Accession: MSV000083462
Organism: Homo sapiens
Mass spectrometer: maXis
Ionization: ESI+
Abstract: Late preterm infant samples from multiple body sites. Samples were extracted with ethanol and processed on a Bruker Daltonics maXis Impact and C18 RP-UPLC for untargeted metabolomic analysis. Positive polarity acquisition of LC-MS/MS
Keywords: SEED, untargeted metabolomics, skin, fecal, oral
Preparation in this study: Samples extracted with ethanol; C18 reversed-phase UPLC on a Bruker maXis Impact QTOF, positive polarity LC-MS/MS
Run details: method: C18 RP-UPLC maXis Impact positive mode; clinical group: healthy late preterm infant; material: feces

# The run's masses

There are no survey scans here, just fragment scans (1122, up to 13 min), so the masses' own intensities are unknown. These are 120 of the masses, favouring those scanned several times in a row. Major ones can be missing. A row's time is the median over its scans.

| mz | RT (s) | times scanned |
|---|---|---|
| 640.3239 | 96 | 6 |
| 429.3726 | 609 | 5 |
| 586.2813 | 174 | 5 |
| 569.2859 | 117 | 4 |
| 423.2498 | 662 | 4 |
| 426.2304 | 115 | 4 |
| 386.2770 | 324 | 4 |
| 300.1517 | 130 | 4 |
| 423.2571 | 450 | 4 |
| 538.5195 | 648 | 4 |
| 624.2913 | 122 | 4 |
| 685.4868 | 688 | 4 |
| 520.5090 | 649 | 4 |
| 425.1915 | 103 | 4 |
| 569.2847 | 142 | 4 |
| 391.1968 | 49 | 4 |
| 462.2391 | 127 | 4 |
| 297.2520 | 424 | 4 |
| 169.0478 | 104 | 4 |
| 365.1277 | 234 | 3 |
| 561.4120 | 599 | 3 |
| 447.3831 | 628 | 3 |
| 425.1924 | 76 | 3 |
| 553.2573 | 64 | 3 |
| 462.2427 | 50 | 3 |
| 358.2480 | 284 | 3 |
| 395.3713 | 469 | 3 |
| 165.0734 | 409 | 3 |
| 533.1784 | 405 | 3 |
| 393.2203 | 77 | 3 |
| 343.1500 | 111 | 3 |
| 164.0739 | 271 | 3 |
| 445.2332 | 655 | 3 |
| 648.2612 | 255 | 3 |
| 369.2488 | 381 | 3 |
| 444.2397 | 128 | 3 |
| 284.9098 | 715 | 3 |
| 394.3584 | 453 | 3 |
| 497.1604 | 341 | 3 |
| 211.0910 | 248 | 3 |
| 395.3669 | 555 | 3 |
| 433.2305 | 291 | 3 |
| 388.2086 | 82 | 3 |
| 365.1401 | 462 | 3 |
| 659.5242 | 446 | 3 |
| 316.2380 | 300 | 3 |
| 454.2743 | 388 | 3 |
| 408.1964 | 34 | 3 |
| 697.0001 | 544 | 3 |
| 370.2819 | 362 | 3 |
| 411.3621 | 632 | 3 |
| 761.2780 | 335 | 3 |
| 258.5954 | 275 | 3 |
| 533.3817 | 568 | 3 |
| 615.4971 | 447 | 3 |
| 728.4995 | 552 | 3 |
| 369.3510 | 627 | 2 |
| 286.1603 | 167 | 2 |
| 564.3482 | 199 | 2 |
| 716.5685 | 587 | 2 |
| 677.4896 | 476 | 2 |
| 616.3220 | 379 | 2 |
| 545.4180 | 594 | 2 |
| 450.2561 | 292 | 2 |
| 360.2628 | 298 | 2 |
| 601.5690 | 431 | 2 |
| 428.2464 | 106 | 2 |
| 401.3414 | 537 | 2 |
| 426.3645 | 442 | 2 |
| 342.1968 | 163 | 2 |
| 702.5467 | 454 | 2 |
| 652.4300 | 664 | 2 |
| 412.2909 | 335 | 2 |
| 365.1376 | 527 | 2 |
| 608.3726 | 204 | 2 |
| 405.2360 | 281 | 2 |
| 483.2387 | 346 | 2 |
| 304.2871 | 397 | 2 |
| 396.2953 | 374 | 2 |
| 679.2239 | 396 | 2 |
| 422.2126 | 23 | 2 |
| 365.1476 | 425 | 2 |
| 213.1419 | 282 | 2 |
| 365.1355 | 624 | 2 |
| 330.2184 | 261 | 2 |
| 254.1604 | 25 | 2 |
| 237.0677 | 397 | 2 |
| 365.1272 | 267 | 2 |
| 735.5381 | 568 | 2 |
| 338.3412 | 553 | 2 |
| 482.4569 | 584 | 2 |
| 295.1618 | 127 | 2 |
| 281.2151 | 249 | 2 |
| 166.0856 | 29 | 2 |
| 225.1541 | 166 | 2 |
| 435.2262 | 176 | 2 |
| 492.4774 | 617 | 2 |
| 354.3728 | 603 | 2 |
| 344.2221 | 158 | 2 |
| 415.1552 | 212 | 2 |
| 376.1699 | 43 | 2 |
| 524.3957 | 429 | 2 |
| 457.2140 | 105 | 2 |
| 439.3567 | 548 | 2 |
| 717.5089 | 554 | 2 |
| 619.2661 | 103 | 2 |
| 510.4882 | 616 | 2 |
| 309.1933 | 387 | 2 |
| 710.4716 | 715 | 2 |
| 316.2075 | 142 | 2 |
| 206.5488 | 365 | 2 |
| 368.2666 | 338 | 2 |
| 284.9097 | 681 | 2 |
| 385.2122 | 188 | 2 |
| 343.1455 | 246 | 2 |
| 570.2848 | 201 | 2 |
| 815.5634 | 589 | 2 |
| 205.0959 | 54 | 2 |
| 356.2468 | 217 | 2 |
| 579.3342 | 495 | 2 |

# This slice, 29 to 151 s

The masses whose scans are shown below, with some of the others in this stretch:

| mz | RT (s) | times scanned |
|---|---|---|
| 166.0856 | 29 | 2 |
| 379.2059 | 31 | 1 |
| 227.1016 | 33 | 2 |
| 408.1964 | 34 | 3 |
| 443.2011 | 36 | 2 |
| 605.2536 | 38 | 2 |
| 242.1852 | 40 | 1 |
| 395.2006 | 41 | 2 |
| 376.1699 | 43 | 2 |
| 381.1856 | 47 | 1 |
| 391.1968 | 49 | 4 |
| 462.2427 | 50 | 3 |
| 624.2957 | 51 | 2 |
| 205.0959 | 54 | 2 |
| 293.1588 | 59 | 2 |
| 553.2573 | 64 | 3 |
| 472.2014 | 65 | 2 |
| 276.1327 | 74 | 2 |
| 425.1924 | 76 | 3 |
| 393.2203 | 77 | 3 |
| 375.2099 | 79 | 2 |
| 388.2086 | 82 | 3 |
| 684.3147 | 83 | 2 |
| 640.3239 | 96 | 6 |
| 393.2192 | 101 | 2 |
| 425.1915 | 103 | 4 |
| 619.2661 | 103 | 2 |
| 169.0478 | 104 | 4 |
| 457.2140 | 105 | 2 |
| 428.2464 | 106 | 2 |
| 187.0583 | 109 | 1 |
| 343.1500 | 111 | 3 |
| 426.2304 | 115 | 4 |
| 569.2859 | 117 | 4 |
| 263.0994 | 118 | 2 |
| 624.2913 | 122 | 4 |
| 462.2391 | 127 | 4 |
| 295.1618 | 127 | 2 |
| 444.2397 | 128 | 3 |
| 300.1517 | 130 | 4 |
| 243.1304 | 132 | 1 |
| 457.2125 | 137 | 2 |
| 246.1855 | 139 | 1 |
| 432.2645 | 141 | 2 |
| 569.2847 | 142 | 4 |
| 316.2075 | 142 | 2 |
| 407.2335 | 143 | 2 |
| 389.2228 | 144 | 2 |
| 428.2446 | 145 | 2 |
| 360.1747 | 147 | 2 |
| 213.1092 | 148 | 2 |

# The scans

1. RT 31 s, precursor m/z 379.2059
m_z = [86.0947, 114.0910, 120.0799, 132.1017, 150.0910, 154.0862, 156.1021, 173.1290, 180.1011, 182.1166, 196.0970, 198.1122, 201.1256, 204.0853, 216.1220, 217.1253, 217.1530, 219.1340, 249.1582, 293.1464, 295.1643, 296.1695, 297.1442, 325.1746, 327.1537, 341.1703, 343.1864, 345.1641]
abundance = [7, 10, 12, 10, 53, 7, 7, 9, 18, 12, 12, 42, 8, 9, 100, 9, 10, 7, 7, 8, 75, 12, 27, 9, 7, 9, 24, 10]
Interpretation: C16H31N2O8+; most likely C16H30N2O8 as [M+H]+. No structure assigned. Estimated probability 0.89. Likely class: Carboxylic acids and derivatives.
Assigned peaks: 86.0947 C5H12N+ | 114.0910 C6H12NO+ | 120.0799 C8H10N+ | 132.1017 C6H14NO2+ | 150.0910 C9H12NO+ | 154.0862 C8H12NO2+ | 156.1021 C8H14NO2+ | 173.1290 C8H17N2O2+ | 180.1011 C10H14NO2+ | 182.1166 C10H16NO2+ | 196.0970 C10H14NO3+ | 198.1122 C10H16NO3+ | 201.1256 C14H17O+ | 204.0853 C8H14NO5+ | 216.1220 C10H18NO4+ | 217.1530 C10H21N2O3+ | 219.1340 C9H19N2O4+ | 249.1582 C14H21N2O2+ | 295.1643 C15H23N2O4+ | 297.1442 C14H21N2O5+ | 325.1746 C16H25N2O5+ loss of 3 H2O | 327.1537 C15H23N2O6+ | 343.1864 C16H27N2O6+ loss of 2 H2O | 345.1641 C15H25N2O7+

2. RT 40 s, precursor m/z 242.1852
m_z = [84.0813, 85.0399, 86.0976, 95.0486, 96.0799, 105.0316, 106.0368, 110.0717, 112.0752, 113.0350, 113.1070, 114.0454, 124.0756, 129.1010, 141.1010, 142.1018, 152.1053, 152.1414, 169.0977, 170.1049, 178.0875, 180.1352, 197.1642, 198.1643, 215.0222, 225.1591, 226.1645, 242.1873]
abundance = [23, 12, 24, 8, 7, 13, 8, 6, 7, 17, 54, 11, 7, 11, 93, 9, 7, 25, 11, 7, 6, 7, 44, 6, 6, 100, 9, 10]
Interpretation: C12H24N3O2+; most likely C12H23N3O2 as [M+H]+. No structure assigned. Estimated probability 0.85. Likely class: Carboxylic acids and derivatives.
Possible structures for C12H23N3O2 [M+H]+ (probability): 3-(4-aminobutyl)-6-(2-methylpropyl)piperazine-2,5-dione, CC(C)CC1NC(=O)C(CCCCN)NC1=O: 27% | 3-(4-aminobutyl)-6-[(2S)-butan-2-yl]piperazine-2,5-dione, CCC(C)C1NC(=O)C(CCCCN)NC1=O (in silico): 8% | other: 65%
Assigned peaks: 84.0813 C5H10N+ | 85.0399 C3H5N2O+ | 86.0976 C5H12N+ | 95.0486 C6H7O+ | 96.0799 C6H10N+ | 110.0717 C5H8N3+ | 112.0752 C6H10NO+ | 113.0350 C4H5N2O2+ | 113.1070 C6H13N2+ | 124.0756 C7H10NO+ | 129.1010 C6H13N2O+ | 141.1010 C7H13N2O+ | 152.1053 C9H14NO+ loss of C3H10N2O | 152.1414 C10H18N+ loss of C2H6N2O2 | 169.0977 C8H13N2O2+ loss of C4H11N | 197.1642 C11H21N2O+ loss of CH3NO | 225.1591 C12H21N2O2+ loss of NH3 | 242.1873 precursor

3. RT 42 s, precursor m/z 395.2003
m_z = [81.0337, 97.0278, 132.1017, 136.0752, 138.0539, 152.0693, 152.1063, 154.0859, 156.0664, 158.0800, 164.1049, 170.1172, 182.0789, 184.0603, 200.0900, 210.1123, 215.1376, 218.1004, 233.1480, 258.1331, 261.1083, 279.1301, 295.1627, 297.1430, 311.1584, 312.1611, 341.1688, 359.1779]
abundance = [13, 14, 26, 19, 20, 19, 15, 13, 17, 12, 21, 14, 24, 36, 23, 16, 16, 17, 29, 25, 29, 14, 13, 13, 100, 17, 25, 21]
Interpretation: C16H31N2O9+; most likely C16H30N2O9 as [M+H]+. No structure assigned. Estimated probability 0.73.
Possible structures for C16H30N2O9 [M+H]+ (probability): CC(C)CC(NC(=O)C(NCC(=O)C(O)C(O)C(O)CO)C(C)O)C(=O)O (in silico): 10% | other: 90%
Assigned peaks: 81.0337 C5H5O+ | 97.0278 C5H5O2+ | 132.1017 C6H14NO2+ | 136.0752 C8H10NO+ | 138.0539 C7H8NO2+ | 152.0693 C8H10NO2+ | 152.1063 C9H14NO+ | 154.0859 C8H12NO2+ | 156.0664 C7H10NO3+ | 158.0800 C7H12NO3+ | 164.1049 C10H14NO+ | 170.1172 C9H16NO2+ | 184.0603 C8H10NO4+ | 200.0900 C9H14NO4+ | 210.1123 C11H16NO3+ | 215.1376 C10H19N2O3+ | 218.1004 C9H16NO5+ | 233.1480 C10H21N2O4+ | 258.1331 C12H20NO5+ | 261.1083 C10H17N2O6+ | 295.1627 C15H23N2O4+ | 297.1430 C14H21N2O5+ | 311.1584 C15H23N2O5+ | 341.1688 C16H25N2O6+ loss of 3 H2O | 359.1779 C16H27N2O7+ loss of 2 H2O

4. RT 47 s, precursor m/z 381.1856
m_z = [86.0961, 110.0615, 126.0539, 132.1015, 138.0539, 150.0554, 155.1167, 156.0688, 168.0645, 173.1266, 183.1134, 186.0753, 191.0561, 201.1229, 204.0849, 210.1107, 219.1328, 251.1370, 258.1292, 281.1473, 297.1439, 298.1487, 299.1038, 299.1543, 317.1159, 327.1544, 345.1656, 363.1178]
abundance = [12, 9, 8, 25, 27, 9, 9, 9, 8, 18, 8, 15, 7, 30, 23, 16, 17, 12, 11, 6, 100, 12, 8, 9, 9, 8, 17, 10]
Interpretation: C15H29N2O9+; most likely C15H28N2O9 as [M+H]+. No structure assigned. Estimated probability 0.87. Likely class: Carboxylic acids and derivatives.
Assigned peaks: 86.0961 C5H12N+ | 110.0615 C6H8NO+ | 126.0539 C6H8NO2+ | 132.1015 C6H14NO2+ | 138.0539 C7H8NO2+ | 150.0554 C8H8NO2+ | 155.1167 C8H15N2O+ | 168.0645 C8H10NO3+ | 173.1266 C8H17N2O2+ | 183.1134 C9H15N2O2+ | 186.0753 C8H12NO4+ | 191.0561 C7H11O6+ | 201.1229 C9H17N2O3+ | 204.0849 C8H14NO5+ | 219.1328 C9H19N2O4+ | 251.1370 C13H19N2O3+ | 281.1473 C14H21N2O4+ | 297.1439 C14H21N2O5+ | 327.1544 C15H23N2O6+ loss of 3 H2O | 345.1656 C15H25N2O7+ loss of 2 H2O

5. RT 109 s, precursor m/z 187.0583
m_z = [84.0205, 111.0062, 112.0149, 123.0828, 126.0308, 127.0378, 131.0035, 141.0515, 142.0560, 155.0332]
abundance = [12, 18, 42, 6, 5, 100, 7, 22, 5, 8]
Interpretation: Tentative composition C8H11O5+. A better scan would help confirm this. Estimated probability 0.69.
Possible structures for C8H10O5 [M+H]+ (probability): COC1=CC(=O)C(OC)(OC)C1=O (in silico): 4% | methyl 3,4-dimethoxyfuran-2-carboxylate, COC(=O)c1occ(OC)c1OC: 4% | Kjellmanianone, COC(=O)C1(O)CC(OC)=CC1=O: 3% | other: 89%
Assigned peaks: 111.0062 C5H3O3+ loss of C3H8O2 | 127.0378 C6H7O3+ loss of C2H4O2 | 155.0332 C7H7O4+ loss of CH4O

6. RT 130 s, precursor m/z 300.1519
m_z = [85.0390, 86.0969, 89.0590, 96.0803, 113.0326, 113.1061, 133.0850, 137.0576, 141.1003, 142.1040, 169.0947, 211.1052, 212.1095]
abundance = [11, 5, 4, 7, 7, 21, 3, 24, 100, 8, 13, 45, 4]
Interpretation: C13H22N3O5+; most likely C13H21N3O5 as [M+H]+. No structure assigned. Estimated probability 0.72. Likely class: Carboxylic acids and derivatives.
Assigned peaks: 85.0390 C3H5N2O+ | 86.0969 C5H12N+ | 89.0590 C4H9O2+ | 96.0803 C6H10N+ | 113.0326 C4H5N2O2+ | 113.1061 C6H13N2+ | 141.1003 C7H13N2O+ | 211.1052 C10H15N2O3+ loss of C3H7NO2

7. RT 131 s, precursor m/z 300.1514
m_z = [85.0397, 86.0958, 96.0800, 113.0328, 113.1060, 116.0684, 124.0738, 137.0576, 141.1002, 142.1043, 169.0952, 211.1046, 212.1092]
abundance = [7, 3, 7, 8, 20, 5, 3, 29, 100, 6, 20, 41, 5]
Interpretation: C13H22N3O5+; most likely C13H21N3O5 as [M+H]+. No structure assigned. Estimated probability 0.87. Likely class: Carboxylic acids and derivatives.
Assigned peaks: 85.0397 C3H5N2O+ | 96.0800 C6H10N+ | 113.0328 C4H5N2O2+ | 113.1060 C6H13N2+ | 141.1002 C7H13N2O+ | 169.0952 C8H13N2O2+

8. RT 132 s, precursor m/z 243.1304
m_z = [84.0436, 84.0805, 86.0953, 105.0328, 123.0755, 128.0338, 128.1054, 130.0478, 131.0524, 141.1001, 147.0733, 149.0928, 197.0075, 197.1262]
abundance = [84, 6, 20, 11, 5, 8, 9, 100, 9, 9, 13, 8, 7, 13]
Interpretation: Mass differences fit CH2O2 to 197.1262. Low-mass fragments fit 86.0953 C5H12N+, 84.0805 C5H10N+.

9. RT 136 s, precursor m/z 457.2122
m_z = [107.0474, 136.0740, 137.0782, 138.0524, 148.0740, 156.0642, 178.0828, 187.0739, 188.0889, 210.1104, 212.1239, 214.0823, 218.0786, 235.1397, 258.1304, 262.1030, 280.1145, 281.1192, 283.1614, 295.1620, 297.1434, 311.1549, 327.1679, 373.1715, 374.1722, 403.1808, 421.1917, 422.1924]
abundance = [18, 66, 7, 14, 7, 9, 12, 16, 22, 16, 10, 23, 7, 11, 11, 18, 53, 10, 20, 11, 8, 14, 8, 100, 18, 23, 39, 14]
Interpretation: Mass differences fit 2 H2O to 421.1917, 3 H2O to 403.1808, C6H10O4 to 311.1549, C6H10O5 to 295.1620.

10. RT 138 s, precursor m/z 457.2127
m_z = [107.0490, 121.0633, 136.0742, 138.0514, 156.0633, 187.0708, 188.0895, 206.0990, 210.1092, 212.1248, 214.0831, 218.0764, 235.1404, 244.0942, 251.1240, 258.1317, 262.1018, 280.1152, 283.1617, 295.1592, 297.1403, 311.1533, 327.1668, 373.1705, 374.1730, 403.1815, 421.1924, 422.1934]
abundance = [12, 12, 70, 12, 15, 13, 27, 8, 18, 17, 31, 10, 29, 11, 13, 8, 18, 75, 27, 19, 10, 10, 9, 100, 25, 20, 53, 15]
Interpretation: C21H33N2O9+; most likely C21H32N2O9 as [M+H]+. No structure assigned. Estimated probability 0.88. Likely class: Carboxylic acids and derivatives.
Assigned peaks: 107.0490 C7H7O+ | 121.0633 C8H9O+ | 136.0742 C8H10NO+ | 187.0708 C7H11N2O4+ | 188.0895 C8H14NO4+ | 251.1240 C9H19N2O6+ | 258.1317 C12H20NO5+ | 421.1924 C21H29N2O7+ loss of 2 H2O

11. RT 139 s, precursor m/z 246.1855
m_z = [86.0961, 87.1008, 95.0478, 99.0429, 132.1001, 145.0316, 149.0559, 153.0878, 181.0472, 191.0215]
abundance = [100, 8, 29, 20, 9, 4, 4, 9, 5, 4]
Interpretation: Tentative composition C16H24NO+. Estimated probability 0.71.
Assigned peaks: 86.0961 C5H12N+ | 95.0478 C6H7O+

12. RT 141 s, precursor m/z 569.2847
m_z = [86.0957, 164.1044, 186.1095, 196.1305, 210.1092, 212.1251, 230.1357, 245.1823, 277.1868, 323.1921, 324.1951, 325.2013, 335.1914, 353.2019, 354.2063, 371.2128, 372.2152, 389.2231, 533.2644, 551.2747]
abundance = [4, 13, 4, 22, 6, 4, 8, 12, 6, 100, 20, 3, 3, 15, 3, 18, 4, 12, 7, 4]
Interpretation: Mass differences fit C6H12O6 to 389.2231, C12H20O10 to 245.1823.

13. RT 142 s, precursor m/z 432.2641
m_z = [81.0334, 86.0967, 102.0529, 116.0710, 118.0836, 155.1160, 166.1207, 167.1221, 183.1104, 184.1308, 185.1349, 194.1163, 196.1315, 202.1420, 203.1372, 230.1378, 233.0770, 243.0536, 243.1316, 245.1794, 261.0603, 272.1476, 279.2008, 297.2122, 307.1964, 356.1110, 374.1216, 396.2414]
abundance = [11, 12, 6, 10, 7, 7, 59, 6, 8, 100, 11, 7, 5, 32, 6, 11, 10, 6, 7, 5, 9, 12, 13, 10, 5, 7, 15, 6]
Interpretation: Low-mass fragments fit 116.0710 C5H10NO2+, 102.0529 C4H8NO2+, 86.0967 C5H12N+.

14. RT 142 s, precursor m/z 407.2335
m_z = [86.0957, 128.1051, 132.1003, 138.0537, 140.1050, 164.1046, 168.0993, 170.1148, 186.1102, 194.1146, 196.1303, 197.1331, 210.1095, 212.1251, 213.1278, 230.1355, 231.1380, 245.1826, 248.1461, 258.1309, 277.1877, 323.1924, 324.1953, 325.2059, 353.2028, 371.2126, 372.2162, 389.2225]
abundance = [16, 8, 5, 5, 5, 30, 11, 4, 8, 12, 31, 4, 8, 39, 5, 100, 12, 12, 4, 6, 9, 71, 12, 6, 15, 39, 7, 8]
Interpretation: Mass differences fit 2 H2O to 371.2126, 3 H2O to 353.2028, C6H10O5 to 245.1826. Low-mass fragments fit 86.0957 C5H12N+. Ranked ion formulas (unconfirmed): C17H35N4O5S+ 0.16.

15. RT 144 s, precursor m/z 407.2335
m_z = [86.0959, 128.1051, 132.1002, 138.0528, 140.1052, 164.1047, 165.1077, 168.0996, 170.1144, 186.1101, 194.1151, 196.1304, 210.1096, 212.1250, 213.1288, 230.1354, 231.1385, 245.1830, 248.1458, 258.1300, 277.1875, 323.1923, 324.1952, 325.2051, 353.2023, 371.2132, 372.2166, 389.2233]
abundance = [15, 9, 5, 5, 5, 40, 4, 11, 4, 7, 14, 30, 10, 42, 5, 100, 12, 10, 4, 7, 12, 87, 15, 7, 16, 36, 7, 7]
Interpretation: Mass differences fit 2 H2O to 371.2132, 3 H2O to 353.2023. Low-mass fragments fit 86.0959 C5H12N+. Ranked ion formulas (unconfirmed): C17H35N4O5S+ 0.16.

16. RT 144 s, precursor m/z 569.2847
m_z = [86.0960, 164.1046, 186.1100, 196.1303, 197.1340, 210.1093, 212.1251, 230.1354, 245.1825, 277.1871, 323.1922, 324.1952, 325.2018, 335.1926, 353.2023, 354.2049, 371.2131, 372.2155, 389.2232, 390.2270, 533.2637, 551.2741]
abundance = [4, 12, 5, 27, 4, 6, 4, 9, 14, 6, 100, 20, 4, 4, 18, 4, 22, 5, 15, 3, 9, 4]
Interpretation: Mass differences fit C6H12O6 to 389.2232, C12H20O10 to 245.1825.

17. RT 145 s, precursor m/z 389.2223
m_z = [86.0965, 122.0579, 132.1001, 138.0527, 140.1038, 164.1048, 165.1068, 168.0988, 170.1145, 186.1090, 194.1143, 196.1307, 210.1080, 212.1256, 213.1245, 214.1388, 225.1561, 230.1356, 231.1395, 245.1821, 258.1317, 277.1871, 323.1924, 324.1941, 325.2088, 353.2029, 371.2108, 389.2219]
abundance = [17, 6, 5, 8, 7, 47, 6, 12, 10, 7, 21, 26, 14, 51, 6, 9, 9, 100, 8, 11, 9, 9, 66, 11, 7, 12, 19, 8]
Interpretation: Mass differences fit H2O to 371.2108, 2 H2O to 353.2029. Low-mass fragments fit 86.0965 C5H12N+. Ranked ion formulas (unconfirmed): C17H33N4O4S+ 0.22.

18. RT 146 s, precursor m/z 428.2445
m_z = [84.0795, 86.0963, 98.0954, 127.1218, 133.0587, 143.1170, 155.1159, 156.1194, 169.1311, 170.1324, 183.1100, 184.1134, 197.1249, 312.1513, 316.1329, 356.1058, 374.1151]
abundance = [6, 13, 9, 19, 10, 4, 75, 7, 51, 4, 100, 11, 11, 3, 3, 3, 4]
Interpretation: C19H34N5O6+; most likely C19H33N5O6 as [M+H]+. No structure assigned. Estimated probability 0.89. Likely class: Carboxylic acids and derivatives.
Assigned peaks: 84.0795 C5H10N+ | 86.0963 C5H12N+ | 98.0954 C6H12N+ | 127.1218 C7H15N2+ | 183.1100 C4H15N4O4+ | 197.1249 C5H17N4O4+

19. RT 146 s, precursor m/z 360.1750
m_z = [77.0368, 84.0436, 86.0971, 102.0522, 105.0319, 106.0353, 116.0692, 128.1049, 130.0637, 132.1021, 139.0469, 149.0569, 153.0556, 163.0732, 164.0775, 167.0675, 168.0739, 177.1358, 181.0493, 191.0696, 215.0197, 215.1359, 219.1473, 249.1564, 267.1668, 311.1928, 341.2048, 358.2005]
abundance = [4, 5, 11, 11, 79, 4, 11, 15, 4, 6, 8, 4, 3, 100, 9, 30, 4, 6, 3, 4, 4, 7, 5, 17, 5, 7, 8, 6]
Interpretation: Low-mass fragments fit 116.0692 C5H10NO2+, 86.0971 C5H12N+.

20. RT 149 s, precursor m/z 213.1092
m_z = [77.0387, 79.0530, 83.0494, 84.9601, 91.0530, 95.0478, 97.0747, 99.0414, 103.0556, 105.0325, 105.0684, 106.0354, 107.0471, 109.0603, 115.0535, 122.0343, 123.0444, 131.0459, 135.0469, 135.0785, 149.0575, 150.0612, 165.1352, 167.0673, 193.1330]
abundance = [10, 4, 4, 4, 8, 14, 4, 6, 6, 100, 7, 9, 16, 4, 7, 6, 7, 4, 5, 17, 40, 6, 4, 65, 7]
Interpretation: C11H17O4+; most likely C11H16O4 as [M+H]+. No structure assigned. Estimated probability 0.85.
Possible structures for C11H16O4 [M+H]+ (probability): 4-(3-hydroxypropyl)-2,6-dimethoxyphenol, COc1cc(CCCO)cc(OC)c1O: 11% | 2-[2-hydroxyethoxy(phenyl)methoxy]ethanol, OCCOC(OCCO)c1ccccc1: 4% | other: 85%
Assigned peaks: 77.0387 C6H5+ | 79.0530 C6H7+ | 91.0530 C7H7+ | 95.0478 C6H7O+ | 103.0556 C8H7+ | 105.0325 C7H5O+ | 105.0684 C8H9+ | 107.0471 C7H7O+ | 115.0535 C9H7+ | 123.0444 C7H7O2+ loss of C4H10O2 | 135.0785 C9H11O+ loss of C2H6O3 | 149.0575 C9H9O2+

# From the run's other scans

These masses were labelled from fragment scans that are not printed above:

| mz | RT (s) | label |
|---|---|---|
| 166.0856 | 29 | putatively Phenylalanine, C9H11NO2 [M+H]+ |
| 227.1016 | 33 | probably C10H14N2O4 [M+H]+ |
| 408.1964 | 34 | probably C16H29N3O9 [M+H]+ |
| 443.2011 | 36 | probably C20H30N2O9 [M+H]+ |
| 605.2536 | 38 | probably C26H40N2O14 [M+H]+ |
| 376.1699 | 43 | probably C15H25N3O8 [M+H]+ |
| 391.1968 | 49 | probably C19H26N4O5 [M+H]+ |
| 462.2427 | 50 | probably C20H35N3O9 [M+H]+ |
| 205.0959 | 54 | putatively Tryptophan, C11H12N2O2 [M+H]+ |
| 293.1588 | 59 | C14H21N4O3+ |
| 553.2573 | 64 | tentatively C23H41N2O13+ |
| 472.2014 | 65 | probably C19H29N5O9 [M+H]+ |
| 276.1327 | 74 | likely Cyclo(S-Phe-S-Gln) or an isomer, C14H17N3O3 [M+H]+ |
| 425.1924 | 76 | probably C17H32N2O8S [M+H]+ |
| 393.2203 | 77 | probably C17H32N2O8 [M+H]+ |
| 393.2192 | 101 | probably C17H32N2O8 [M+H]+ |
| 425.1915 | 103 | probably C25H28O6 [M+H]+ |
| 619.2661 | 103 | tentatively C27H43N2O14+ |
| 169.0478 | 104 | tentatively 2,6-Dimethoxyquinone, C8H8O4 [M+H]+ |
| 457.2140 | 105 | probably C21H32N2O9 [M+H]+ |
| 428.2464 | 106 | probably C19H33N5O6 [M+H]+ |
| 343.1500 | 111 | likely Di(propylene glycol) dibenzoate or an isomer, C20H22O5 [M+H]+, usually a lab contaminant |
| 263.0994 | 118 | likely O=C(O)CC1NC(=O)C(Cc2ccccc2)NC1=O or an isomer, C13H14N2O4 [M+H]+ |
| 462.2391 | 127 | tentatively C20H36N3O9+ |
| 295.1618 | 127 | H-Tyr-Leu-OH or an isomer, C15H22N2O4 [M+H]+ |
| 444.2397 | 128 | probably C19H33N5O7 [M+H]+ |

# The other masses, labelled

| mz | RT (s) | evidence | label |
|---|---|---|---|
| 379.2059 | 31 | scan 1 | probably C16H30N2O8 [M+H]+ |
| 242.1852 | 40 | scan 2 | probably C12H23N3O2 [M+H]+ |
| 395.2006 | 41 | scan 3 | probably C16H30N2O9 [M+H]+ |
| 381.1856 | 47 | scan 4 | probably C15H28N2O9 [M+H]+ |
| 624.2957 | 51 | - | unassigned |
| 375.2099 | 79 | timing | probably [M+H-H2O]+ of the molecule that gives 393.2203 (C17H32N2O8) |
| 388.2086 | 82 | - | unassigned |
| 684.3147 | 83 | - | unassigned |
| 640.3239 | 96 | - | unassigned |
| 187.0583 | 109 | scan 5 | tentatively C8H11O5+ |
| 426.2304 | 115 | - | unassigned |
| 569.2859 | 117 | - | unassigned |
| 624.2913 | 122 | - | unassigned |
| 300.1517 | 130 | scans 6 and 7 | probably C13H21N3O5 [M+H]+ |
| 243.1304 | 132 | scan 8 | unassigned |
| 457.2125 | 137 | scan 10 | probably C21H32N2O9 [M+H]+ |
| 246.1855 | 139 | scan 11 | tentatively C16H24NO+ |
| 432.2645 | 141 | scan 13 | unassigned |
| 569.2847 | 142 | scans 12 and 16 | unassigned |
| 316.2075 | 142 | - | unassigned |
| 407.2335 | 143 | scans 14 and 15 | unassigned |
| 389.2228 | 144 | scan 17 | unassigned |
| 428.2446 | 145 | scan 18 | probably C19H33N5O6 [M+H]+ |
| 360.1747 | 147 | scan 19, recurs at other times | unassigned (perhaps background, or a peak's tail) |
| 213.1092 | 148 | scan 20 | probably C11H16O4 [M+H]+ |

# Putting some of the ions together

- At 77 s, 2 masses probably come from one molecule, C17H32N2O8: 393.2203 [M+H]+ and 375.2099 [M+H-H2O]+.